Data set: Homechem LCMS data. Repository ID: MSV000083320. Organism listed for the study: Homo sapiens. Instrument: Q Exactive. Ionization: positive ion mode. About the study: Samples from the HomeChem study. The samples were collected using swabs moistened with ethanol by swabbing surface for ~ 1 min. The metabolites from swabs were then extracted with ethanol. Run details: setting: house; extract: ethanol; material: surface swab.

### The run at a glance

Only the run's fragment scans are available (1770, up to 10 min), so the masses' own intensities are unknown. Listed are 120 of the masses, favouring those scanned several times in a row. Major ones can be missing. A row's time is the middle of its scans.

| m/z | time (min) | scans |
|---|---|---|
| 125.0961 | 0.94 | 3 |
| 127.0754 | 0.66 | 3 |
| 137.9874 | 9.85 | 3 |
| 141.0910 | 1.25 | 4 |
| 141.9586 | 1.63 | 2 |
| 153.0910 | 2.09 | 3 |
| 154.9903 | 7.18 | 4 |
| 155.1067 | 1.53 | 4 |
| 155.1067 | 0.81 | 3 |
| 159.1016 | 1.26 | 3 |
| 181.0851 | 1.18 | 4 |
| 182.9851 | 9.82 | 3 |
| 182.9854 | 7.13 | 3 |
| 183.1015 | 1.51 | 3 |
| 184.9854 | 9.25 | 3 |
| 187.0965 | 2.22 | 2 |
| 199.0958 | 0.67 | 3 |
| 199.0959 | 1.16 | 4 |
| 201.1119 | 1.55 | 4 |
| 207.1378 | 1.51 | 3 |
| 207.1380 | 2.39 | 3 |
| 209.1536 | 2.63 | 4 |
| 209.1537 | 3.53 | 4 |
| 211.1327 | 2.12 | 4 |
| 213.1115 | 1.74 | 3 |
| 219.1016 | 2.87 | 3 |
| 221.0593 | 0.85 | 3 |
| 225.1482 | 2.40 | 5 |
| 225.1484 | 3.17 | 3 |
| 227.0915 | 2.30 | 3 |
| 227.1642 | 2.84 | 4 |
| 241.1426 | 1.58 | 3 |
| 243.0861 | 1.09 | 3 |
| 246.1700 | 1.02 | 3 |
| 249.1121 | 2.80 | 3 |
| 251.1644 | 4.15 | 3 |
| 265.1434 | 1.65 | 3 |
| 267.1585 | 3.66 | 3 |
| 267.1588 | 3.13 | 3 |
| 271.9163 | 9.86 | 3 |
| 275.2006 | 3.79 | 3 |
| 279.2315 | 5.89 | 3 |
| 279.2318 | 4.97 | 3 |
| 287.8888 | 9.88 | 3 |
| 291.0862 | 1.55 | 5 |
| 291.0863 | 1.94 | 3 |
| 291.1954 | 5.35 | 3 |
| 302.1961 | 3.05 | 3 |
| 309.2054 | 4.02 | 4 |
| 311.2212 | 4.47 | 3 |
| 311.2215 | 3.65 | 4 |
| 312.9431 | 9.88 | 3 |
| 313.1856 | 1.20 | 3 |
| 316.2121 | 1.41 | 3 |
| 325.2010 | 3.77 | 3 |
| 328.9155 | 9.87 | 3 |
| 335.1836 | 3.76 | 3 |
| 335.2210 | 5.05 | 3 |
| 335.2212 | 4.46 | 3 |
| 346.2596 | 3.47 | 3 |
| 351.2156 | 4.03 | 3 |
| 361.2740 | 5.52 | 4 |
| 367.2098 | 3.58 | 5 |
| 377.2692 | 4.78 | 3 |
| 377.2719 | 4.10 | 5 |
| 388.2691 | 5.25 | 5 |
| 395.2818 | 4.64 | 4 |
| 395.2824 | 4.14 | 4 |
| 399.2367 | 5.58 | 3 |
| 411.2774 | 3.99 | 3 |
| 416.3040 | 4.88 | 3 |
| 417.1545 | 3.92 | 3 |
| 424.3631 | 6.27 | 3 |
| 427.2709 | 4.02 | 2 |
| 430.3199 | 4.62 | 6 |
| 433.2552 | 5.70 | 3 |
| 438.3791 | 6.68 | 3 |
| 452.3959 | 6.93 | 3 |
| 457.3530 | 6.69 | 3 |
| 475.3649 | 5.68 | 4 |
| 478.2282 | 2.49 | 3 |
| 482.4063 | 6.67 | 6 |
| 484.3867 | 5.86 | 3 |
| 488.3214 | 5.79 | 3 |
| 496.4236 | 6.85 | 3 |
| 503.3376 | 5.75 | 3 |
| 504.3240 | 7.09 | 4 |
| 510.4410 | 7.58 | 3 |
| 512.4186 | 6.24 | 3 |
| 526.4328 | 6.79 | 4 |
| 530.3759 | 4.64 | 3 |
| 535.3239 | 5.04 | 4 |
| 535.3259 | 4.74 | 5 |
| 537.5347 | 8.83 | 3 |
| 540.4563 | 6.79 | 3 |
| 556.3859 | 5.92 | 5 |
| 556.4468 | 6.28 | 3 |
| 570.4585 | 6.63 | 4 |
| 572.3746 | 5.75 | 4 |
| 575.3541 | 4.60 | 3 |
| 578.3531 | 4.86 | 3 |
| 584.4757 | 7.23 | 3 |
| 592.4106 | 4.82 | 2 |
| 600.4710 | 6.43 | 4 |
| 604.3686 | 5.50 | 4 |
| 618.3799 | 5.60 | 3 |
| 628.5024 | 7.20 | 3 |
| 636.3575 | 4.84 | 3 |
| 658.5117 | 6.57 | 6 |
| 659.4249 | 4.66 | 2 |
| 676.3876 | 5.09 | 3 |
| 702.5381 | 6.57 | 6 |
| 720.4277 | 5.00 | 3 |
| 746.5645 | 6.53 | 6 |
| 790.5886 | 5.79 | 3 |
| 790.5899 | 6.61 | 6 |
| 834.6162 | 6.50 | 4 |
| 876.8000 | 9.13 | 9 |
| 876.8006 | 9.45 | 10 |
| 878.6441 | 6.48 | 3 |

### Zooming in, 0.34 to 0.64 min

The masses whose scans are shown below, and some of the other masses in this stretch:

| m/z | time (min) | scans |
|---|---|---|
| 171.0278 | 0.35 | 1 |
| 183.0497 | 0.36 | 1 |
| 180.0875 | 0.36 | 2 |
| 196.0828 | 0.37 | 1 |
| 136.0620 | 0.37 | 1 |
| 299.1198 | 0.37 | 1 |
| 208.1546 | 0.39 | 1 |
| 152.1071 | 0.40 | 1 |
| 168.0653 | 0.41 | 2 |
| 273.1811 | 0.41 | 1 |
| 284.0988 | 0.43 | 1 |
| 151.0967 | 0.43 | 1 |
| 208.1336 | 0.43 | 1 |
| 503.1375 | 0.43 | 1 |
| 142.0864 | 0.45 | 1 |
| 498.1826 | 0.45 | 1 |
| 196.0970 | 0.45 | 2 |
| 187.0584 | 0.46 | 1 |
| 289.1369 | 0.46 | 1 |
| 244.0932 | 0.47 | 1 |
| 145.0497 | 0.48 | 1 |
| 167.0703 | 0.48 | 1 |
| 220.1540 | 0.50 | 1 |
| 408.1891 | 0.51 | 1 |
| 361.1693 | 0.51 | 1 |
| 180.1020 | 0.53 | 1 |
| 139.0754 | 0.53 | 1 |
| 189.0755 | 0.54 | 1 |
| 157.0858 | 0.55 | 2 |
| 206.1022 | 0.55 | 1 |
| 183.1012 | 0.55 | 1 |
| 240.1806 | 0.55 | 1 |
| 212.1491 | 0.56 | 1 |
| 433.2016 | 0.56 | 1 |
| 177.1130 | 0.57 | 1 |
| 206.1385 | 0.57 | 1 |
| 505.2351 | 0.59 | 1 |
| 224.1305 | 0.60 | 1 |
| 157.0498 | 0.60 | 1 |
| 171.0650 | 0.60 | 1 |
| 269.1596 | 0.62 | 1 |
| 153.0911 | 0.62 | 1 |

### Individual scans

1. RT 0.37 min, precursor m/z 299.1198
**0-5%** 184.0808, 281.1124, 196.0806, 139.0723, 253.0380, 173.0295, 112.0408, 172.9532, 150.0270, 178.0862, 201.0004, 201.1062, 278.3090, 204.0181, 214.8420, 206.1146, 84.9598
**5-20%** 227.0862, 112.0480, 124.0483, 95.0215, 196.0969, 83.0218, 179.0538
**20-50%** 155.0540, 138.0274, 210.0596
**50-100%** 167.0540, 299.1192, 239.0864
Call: Likely formula C7H16N8O4 ([M+Na]+, ion C7H16N8NaO4+).
Chance of each structure for C7H16N8O4 [M+Na]+:
  Trimethylenetetraurea, NC(=O)NCNC(=O)NCNC(=O)NCNC(N)=O, p=0.49
  none of these, p=0.51
Peak formulas, by exact mass:
  95.0215: C2H4N2NaO+
  124.0483: C3H7N3NaO+
  138.0274: C3H5N3NaO2+
  167.0540: C4H8N4NaO2+
  179.0538: C5H8N4NaO2+
  210.0596: C5H9N5NaO3+ (loss of C2H7N3O)
  239.0864: C6H12N6NaO3+ (loss of CH4N2O)
  299.1192: C7H16N8NaO4+ precursor

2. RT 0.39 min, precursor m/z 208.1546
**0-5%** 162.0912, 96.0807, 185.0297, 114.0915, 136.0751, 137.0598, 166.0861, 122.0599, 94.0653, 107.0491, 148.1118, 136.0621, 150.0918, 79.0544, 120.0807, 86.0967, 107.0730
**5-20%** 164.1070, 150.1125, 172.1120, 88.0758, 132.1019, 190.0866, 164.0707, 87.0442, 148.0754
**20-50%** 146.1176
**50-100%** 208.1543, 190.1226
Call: Tentative composition C9H22NO4+. This spectrum alone may not be enough to confirm it.

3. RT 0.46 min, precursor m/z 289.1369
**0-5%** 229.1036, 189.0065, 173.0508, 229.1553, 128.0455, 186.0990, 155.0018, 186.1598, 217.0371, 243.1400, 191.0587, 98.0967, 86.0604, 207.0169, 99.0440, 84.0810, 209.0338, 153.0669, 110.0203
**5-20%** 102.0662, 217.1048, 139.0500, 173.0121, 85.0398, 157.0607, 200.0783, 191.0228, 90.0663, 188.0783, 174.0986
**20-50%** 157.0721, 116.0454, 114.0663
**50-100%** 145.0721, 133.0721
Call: The ion is C8H17N8O4+.
Peak formulas, by exact mass:
  85.0398: C3H5N2O+
  102.0662: C3H8N3O+
  114.0663: C4H8N3O+
  116.0454: C3H6N3O2+
  145.0721: C4H9N4O2+
  157.0721: C5H9N4O2+
  174.0986: C5H12N5O2+
  188.0783: C5H10N5O3+
  200.0783: C6H10N5O3+ (loss of C2H7N3O)
  217.1048: C6H13N6O3+ (loss of C2H4N2O)
  229.1036: C7H13N6O3+ (loss of CH4N2O)

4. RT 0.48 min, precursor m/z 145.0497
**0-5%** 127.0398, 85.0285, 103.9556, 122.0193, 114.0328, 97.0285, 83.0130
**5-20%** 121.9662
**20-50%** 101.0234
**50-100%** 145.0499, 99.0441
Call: The ion is C6H9O4+.
Peak formulas, by exact mass:
  99.0441: C5H7O2+ (loss of CH2O2)
  101.0234: C4H5O3+ (loss of C2H4O)
  145.0499: C6H9O4+ precursor

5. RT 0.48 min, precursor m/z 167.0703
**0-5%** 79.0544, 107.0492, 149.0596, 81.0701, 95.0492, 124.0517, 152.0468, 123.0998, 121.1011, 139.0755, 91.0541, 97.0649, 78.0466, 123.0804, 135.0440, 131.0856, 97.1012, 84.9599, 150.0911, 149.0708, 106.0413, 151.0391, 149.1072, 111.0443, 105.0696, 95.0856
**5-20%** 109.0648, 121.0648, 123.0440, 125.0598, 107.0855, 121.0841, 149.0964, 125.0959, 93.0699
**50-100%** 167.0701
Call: The ion is C9H11O3+.
Peak formulas, by exact mass:
  78.0466: C6H6+•
  79.0544: C6H7+ (loss of C3H4O3)
  81.0701: C6H9+ (loss of C3H2O3)
  91.0541: C7H7+ (loss of C2H4O3)
  93.0699: C7H9+ (loss of C2H2O3)
  95.0492: C6H7O+ (loss of C3H4O2)
  95.0856: C7H11+ (loss of C2O3)
  97.0649: C6H9O+ (loss of C3H2O2)
  105.0696: C8H9+ (loss of CH2O3)
  106.0413: C7H6O+•
  107.0492: C7H7O+ (loss of C2H4O2)
  109.0648: C7H9O+ (loss of C2H2O2)
  111.0443: C6H7O2+ (loss of C3H4O)
  121.0648: C8H9O+ (loss of CH2O2)
  123.0440: C7H7O2+ (loss of C2H4O)
  123.0804: C8H11O+ (loss of CO2)
  124.0517: C7H8O2+•
  125.0598: C7H9O2+ (loss of C2H2O)
  135.0440: C8H7O2+ (loss of CH4O)
  139.0755: C8H11O2+ (loss of CO)
  149.0596: C9H9O2+ (loss of H2O)
  151.0391: C8H7O3+ (loss of CH4)
  152.0468: C8H8O3+•
  167.0701: C9H11O3+ precursor

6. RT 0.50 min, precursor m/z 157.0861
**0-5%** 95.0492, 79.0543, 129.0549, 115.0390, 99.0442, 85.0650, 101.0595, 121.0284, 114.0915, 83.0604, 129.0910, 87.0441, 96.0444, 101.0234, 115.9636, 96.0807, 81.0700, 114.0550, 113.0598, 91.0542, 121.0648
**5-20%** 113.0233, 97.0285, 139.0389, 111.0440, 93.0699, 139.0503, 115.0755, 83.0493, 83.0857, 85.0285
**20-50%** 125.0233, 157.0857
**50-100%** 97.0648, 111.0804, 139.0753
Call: The ion is C8H13O3+.
Peak formulas, by exact mass:
  79.0543: C6H7+ (loss of C2H6O3)
  83.0493: C5H7O+ (loss of C3H6O2)
  83.0857: C6H11+ (loss of C2H2O3)
  85.0285: C4H5O2+ (loss of C4H8O)
  93.0699: C7H9+ (loss of CH2O2 + H2O)
  95.0492: C6H7O+ (loss of C2H6O2)
  97.0285: C5H5O2+ (loss of C3H8O)
  97.0648: C6H9O+ (loss of C2H4O2)
  111.0440: C6H7O2+ (loss of C2H6O)
  111.0804: C7H11O+ (loss of CH2O2)
  113.0233: C5H5O3+ (loss of C3H8)
  115.0755: C6H11O2+ (loss of C2H2O)
  129.0549: C6H9O3+ (loss of C2H4)
  139.0753: C8H11O2+ (loss of H2O)
  157.0857: C8H13O3+ precursor

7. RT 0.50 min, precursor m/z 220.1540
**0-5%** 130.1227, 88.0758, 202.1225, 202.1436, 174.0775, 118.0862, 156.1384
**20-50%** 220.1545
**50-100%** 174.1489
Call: Likely formula C10H21NO4 ([M+H]+, ion C10H22NO4+). Likely class: Carboxylic acids and derivatives.
Chance of each structure for C10H21NO4 [M+H]+:
  CC(C)CC(C(=O)O)N(CCO)CCO (in silico), p=0.14
  CCC(C)C(C(=O)O)N(CCO)CCO (in silico), p=0.05
  none of these, p=0.81
Peak formulas, by exact mass:
  174.1489: C9H20NO2+ (loss of CH2O2)
  220.1545: C10H22NO4+ precursor

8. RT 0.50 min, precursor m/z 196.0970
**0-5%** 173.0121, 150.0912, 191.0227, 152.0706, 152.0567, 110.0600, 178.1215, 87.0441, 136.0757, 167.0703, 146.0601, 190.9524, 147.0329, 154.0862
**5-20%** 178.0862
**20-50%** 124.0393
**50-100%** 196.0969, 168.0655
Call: The ion is C10H14NO3+.
Peak formulas, by exact mass:
  124.0393: C6H6NO2+ (loss of C4H8O)
  168.0655: C8H10NO3+ (loss of C2H4)
  178.0862: C10H12NO2+ (loss of H2O)
  196.0969: C10H14NO3+ precursor

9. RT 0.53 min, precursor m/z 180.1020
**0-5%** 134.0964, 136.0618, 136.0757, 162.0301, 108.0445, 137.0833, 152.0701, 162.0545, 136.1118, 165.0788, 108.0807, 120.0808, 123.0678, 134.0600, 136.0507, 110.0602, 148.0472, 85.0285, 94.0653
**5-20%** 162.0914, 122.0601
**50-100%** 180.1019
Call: The ion is C10H14NO2+.
Peak formulas, by exact mass:
  108.0445: C6H6NO+ (loss of C4H8O)
  108.0807: C7H10N+ (loss of C3H4O2)
  122.0601: C7H8NO+ (loss of C3H6O)
  134.0964: C9H12N+ (loss of CH2O2)
  136.0757: C8H10NO+ (loss of C2H4O)
  136.1118: C9H14N+ (loss of CO2)
  152.0701: C8H10NO2+ (loss of C2H4)
  162.0914: C10H12NO+ (loss of H2O)
  180.1019: C10H14NO2+ precursor

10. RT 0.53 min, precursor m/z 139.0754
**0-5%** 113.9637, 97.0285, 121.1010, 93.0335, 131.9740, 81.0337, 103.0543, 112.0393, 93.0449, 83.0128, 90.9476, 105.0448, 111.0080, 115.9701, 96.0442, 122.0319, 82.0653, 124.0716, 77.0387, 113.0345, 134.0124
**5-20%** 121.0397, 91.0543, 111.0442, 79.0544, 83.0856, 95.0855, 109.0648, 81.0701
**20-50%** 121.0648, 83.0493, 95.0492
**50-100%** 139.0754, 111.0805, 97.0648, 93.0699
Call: The ion is C8H11O2+.
Peak formulas, by exact mass:
  79.0544: C6H7+ (loss of C2H4O2)
  81.0701: C6H9+ (loss of C2H2O2)
  83.0493: C5H7O+ (loss of C3H4O)
  83.0856: C6H11+ (loss of C2O2)
  91.0543: C7H7+ (loss of CH4O2)
  93.0699: C7H9+ (loss of CH2O2)
  95.0492: C6H7O+ (loss of C2H4O)
  95.0855: C7H11+ (loss of CO2)
  97.0285: C5H5O2+ (loss of C3H6)
  97.0648: C6H9O+ (loss of C2H2O)
  109.0648: C7H9O+ (loss of CH2O)
  111.0442: C6H7O2+ (loss of C2H4)
  111.0805: C7H11O+ (loss of CO)
  121.0648: C8H9O+ (loss of H2O)
  139.0754: C8H11O2+ precursor

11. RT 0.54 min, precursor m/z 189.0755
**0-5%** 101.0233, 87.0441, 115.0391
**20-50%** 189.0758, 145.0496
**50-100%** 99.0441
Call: Tentative composition C8H13O5+.
Peak formulas, by exact mass:
  99.0441: C5H7O2+ (loss of C3H6O3)
  101.0233: C4H5O3+ (loss of C4H8O2)
  145.0496: C6H9O4+ (loss of C2H4O)
  189.0758: C8H13O5+ precursor

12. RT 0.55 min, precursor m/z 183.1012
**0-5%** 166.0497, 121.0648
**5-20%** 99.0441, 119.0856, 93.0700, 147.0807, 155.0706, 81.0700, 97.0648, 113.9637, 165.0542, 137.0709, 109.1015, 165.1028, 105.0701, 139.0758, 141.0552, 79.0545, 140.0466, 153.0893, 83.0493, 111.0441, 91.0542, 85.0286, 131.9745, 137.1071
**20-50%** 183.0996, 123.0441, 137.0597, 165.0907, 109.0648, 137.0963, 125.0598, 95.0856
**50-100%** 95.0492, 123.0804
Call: The ion is C10H15O3+.
Peak formulas, by exact mass:
  79.0545: C6H7+
  81.0700: C6H9+
  83.0493: C5H7O+
  85.0286: C4H5O2+ (loss of C6H10O)
  91.0542: C7H7+ (loss of C3H8O3)
  93.0700: C7H9+ (loss of C3H6O3)
  95.0492: C6H7O+ (loss of C4H8O2)
  95.0856: C7H11+ (loss of C3H4O3)
  97.0648: C6H9O+ (loss of C4H6O2)
  99.0441: C5H7O2+ (loss of C5H8O)
  105.0701: C8H9+ (loss of C2H6O3)
  109.0648: C7H9O+ (loss of C3H6O2)
  109.1015: C8H13+ (loss of C2H2O3)
  111.0441: C6H7O2+ (loss of C4H8O)
  119.0856: C9H11+ (loss of CH2O2 + H2O)
  121.0648: C8H9O+ (loss of C2H6O2)
  123.0441: C7H7O2+ (loss of C3H8O)
  123.0804: C8H11O+ (loss of C2H4O2)
  125.0598: C7H9O2+ (loss of C3H6O)
  137.0597: C8H9O2+ (loss of C2H6O)
  137.0963: C9H13O+ (loss of CH2O2)
  139.0758: C8H11O2+ (loss of C2H4O)
  141.0552: C7H9O3+ (loss of C3H6)
  147.0807: C10H11O+ (loss of 2 H2O)
  155.0706: C8H11O3+ (loss of C2H4)
  165.0907: C10H13O2+ (loss of H2O)
  183.0996: C10H15O3+ precursor

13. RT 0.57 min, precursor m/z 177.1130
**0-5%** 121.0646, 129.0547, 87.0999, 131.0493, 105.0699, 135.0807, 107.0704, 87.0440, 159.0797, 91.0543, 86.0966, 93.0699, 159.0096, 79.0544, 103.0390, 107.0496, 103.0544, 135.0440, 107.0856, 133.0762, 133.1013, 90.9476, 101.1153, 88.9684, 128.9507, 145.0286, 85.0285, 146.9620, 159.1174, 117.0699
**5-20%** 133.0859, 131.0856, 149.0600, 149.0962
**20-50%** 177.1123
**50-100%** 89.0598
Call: The ion is C8H17O4+.
Peak formulas, by exact mass:
  89.0598: C4H9O2+ (loss of C4H8O2)
  129.0547: C6H9O3+
  133.0859: C6H13O3+ (loss of C2H4O)
  177.1123: C8H17O4+ precursor

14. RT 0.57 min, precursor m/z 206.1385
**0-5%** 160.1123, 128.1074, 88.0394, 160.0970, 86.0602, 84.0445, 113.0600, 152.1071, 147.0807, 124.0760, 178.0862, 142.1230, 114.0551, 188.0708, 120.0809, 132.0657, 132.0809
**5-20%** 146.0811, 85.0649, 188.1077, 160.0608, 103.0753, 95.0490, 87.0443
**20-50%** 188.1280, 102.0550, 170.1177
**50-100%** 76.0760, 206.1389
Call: Level 2: Dexpanthenol | C9H19NO4 | [M+H]+ | CC(C)(CO)C(O)C(=O)NCCCO Regioisomers cannot be ruled out by MS2.
Peak formulas, by exact mass:
  76.0760: C3H10NO+
  84.0445: C4H6NO+
  85.0649: C5H9O+
  86.0602: C4H8NO+
  95.0490: C6H7O+
  102.0550: C4H8NO2+
  103.0753: C5H11O2+
  113.0600: C6H9O2+
  124.0760: C7H10NO+
  142.1230: C8H16NO+ (loss of CH2O2 + H2O)
  152.1071: C9H14NO+ (loss of 3 H2O)
  170.1177: C9H16NO2+ (loss of 2 H2O)
  188.1280: C9H18NO3+ (loss of H2O)
  206.1389: C9H20NO4+ precursor

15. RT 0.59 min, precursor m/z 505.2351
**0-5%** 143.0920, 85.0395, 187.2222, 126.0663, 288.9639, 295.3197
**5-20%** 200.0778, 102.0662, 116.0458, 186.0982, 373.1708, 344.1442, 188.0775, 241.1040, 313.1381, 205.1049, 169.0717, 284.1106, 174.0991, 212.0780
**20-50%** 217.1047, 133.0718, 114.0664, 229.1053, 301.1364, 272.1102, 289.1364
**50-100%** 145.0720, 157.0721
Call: Low-mass fragments fit 169.0717 C6H9N4O2+, 114.0664 C4H8N3O+, 102.0662 C3H8N3O+.

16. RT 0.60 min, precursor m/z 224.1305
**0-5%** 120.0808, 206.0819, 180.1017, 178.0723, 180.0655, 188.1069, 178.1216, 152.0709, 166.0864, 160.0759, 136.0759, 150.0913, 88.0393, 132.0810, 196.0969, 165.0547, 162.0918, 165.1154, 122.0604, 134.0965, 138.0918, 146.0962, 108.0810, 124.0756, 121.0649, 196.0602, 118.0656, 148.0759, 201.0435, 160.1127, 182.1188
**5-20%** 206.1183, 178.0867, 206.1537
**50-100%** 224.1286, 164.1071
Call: The ion is C12H18NO3+.
Peak formulas, by exact mass:
  120.0808: C8H10N+
  164.1071: C10H14NO+ (loss of C2H4O2)
  178.0867: C10H12NO2+ (loss of C2H6O)
  180.0655: C9H10NO3+ (loss of C3H8)
  180.1017: C10H14NO2+ (loss of C2H4O)
  188.1069: C12H14NO+ (loss of 2 H2O)
  206.1183: C12H16NO2+ (loss of H2O)
  224.1286: C12H18NO3+ precursor

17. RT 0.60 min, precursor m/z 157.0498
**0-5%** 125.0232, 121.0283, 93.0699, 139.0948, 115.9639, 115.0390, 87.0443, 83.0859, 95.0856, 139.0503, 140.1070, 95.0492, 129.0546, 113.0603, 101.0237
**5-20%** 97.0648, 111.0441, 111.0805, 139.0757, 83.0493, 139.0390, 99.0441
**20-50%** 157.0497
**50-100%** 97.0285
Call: Likely formula C7H8O4 ([M+H]+, ion C7H9O4+).
Peak formulas, by exact mass:
  83.0493: C5H7O+ (loss of C2H2O3)
  97.0285: C5H5O2+ (loss of C2H4O2)
  99.0441: C5H7O2+ (loss of C2H2O2)
  111.0441: C6H7O2+ (loss of CH2O2)
  125.0232: C6H5O3+ (loss of CH4O)
  139.0390: C7H7O3+ (loss of H2O)
  157.0497: C7H9O4+ precursor

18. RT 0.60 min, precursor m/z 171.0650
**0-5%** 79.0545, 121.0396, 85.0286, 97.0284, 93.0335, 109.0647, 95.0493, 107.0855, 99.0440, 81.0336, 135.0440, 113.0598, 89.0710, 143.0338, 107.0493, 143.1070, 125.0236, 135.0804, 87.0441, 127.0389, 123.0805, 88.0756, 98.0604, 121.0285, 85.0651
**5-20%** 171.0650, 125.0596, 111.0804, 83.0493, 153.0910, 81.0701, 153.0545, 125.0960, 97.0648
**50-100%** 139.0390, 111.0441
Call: Likely formula C8H10O4 ([M+H]+, ion C8H11O4+).
Peak formulas, by exact mass:
  79.0545: C6H7+ (loss of C2H4O4)
  81.0701: C6H9+ (loss of C2H2O4)
  83.0493: C5H7O+ (loss of C3H4O3)
  97.0648: C6H9O+ (loss of C2H2O3)
  111.0441: C6H7O2+ (loss of C2H4O2)
  125.0596: C7H9O2+ (loss of CH2O2)
  139.0390: C7H7O3+ (loss of CH4O)
  153.0545: C8H9O3+ (loss of H2O)
  171.0650: C8H11O4+ precursor

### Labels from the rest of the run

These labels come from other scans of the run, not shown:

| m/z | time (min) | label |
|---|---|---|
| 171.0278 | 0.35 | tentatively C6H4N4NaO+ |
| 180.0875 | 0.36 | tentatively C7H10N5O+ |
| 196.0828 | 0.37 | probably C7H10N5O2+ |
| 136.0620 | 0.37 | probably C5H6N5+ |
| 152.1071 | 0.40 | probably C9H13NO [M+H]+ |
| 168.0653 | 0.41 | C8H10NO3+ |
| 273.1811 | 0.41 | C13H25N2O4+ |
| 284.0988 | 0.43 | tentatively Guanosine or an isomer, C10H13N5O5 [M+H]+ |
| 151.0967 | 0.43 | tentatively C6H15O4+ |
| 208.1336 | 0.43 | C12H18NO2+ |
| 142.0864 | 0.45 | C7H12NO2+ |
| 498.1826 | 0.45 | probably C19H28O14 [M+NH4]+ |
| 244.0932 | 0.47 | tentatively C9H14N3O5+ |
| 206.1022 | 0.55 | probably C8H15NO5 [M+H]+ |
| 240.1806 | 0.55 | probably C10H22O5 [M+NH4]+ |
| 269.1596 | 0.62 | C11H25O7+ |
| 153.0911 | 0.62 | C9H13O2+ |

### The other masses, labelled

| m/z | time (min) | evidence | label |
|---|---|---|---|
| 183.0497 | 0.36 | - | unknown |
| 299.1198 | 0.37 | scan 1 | probably C7H16N8O4 [M+Na]+ |
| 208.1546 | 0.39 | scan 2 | tentatively C9H22NO4+ |
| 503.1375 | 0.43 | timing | probably [M+Na]+ of the molecule that gives 498.1826 (C19H28O14) |
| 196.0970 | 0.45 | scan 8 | C10H14NO3+ |
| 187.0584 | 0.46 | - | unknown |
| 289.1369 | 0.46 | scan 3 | C8H17N8O4+ |
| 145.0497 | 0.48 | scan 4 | C6H9O4+ |
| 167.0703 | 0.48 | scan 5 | C9H11O3+ |
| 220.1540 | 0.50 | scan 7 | probably C10H21NO4 [M+H]+ |
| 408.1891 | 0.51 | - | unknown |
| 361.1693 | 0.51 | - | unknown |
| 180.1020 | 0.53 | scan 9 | C10H14NO2+ |
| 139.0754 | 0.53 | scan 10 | C8H11O2+ |
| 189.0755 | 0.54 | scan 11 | tentatively C8H13O5+ |
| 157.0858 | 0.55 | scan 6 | C8H13O3+ |
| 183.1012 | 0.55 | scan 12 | C10H15O3+ |
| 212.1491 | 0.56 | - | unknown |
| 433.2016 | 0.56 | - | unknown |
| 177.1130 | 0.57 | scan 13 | C8H17O4+ |
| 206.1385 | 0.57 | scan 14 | putatively Dexpanthenol, C9H19NO4 [M+H]+ |
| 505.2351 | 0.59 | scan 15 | unknown |
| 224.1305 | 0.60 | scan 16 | C12H18NO3+ |
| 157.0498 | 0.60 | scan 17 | probably C7H8O4 [M+H]+ |
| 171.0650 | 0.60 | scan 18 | probably C8H10O4 [M+H]+ |

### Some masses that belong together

- At 0.45 min, 2 masses probably come from one molecule, C19H28O14: 498.1826 [M+NH4]+ and 503.1375 [M+Na]+.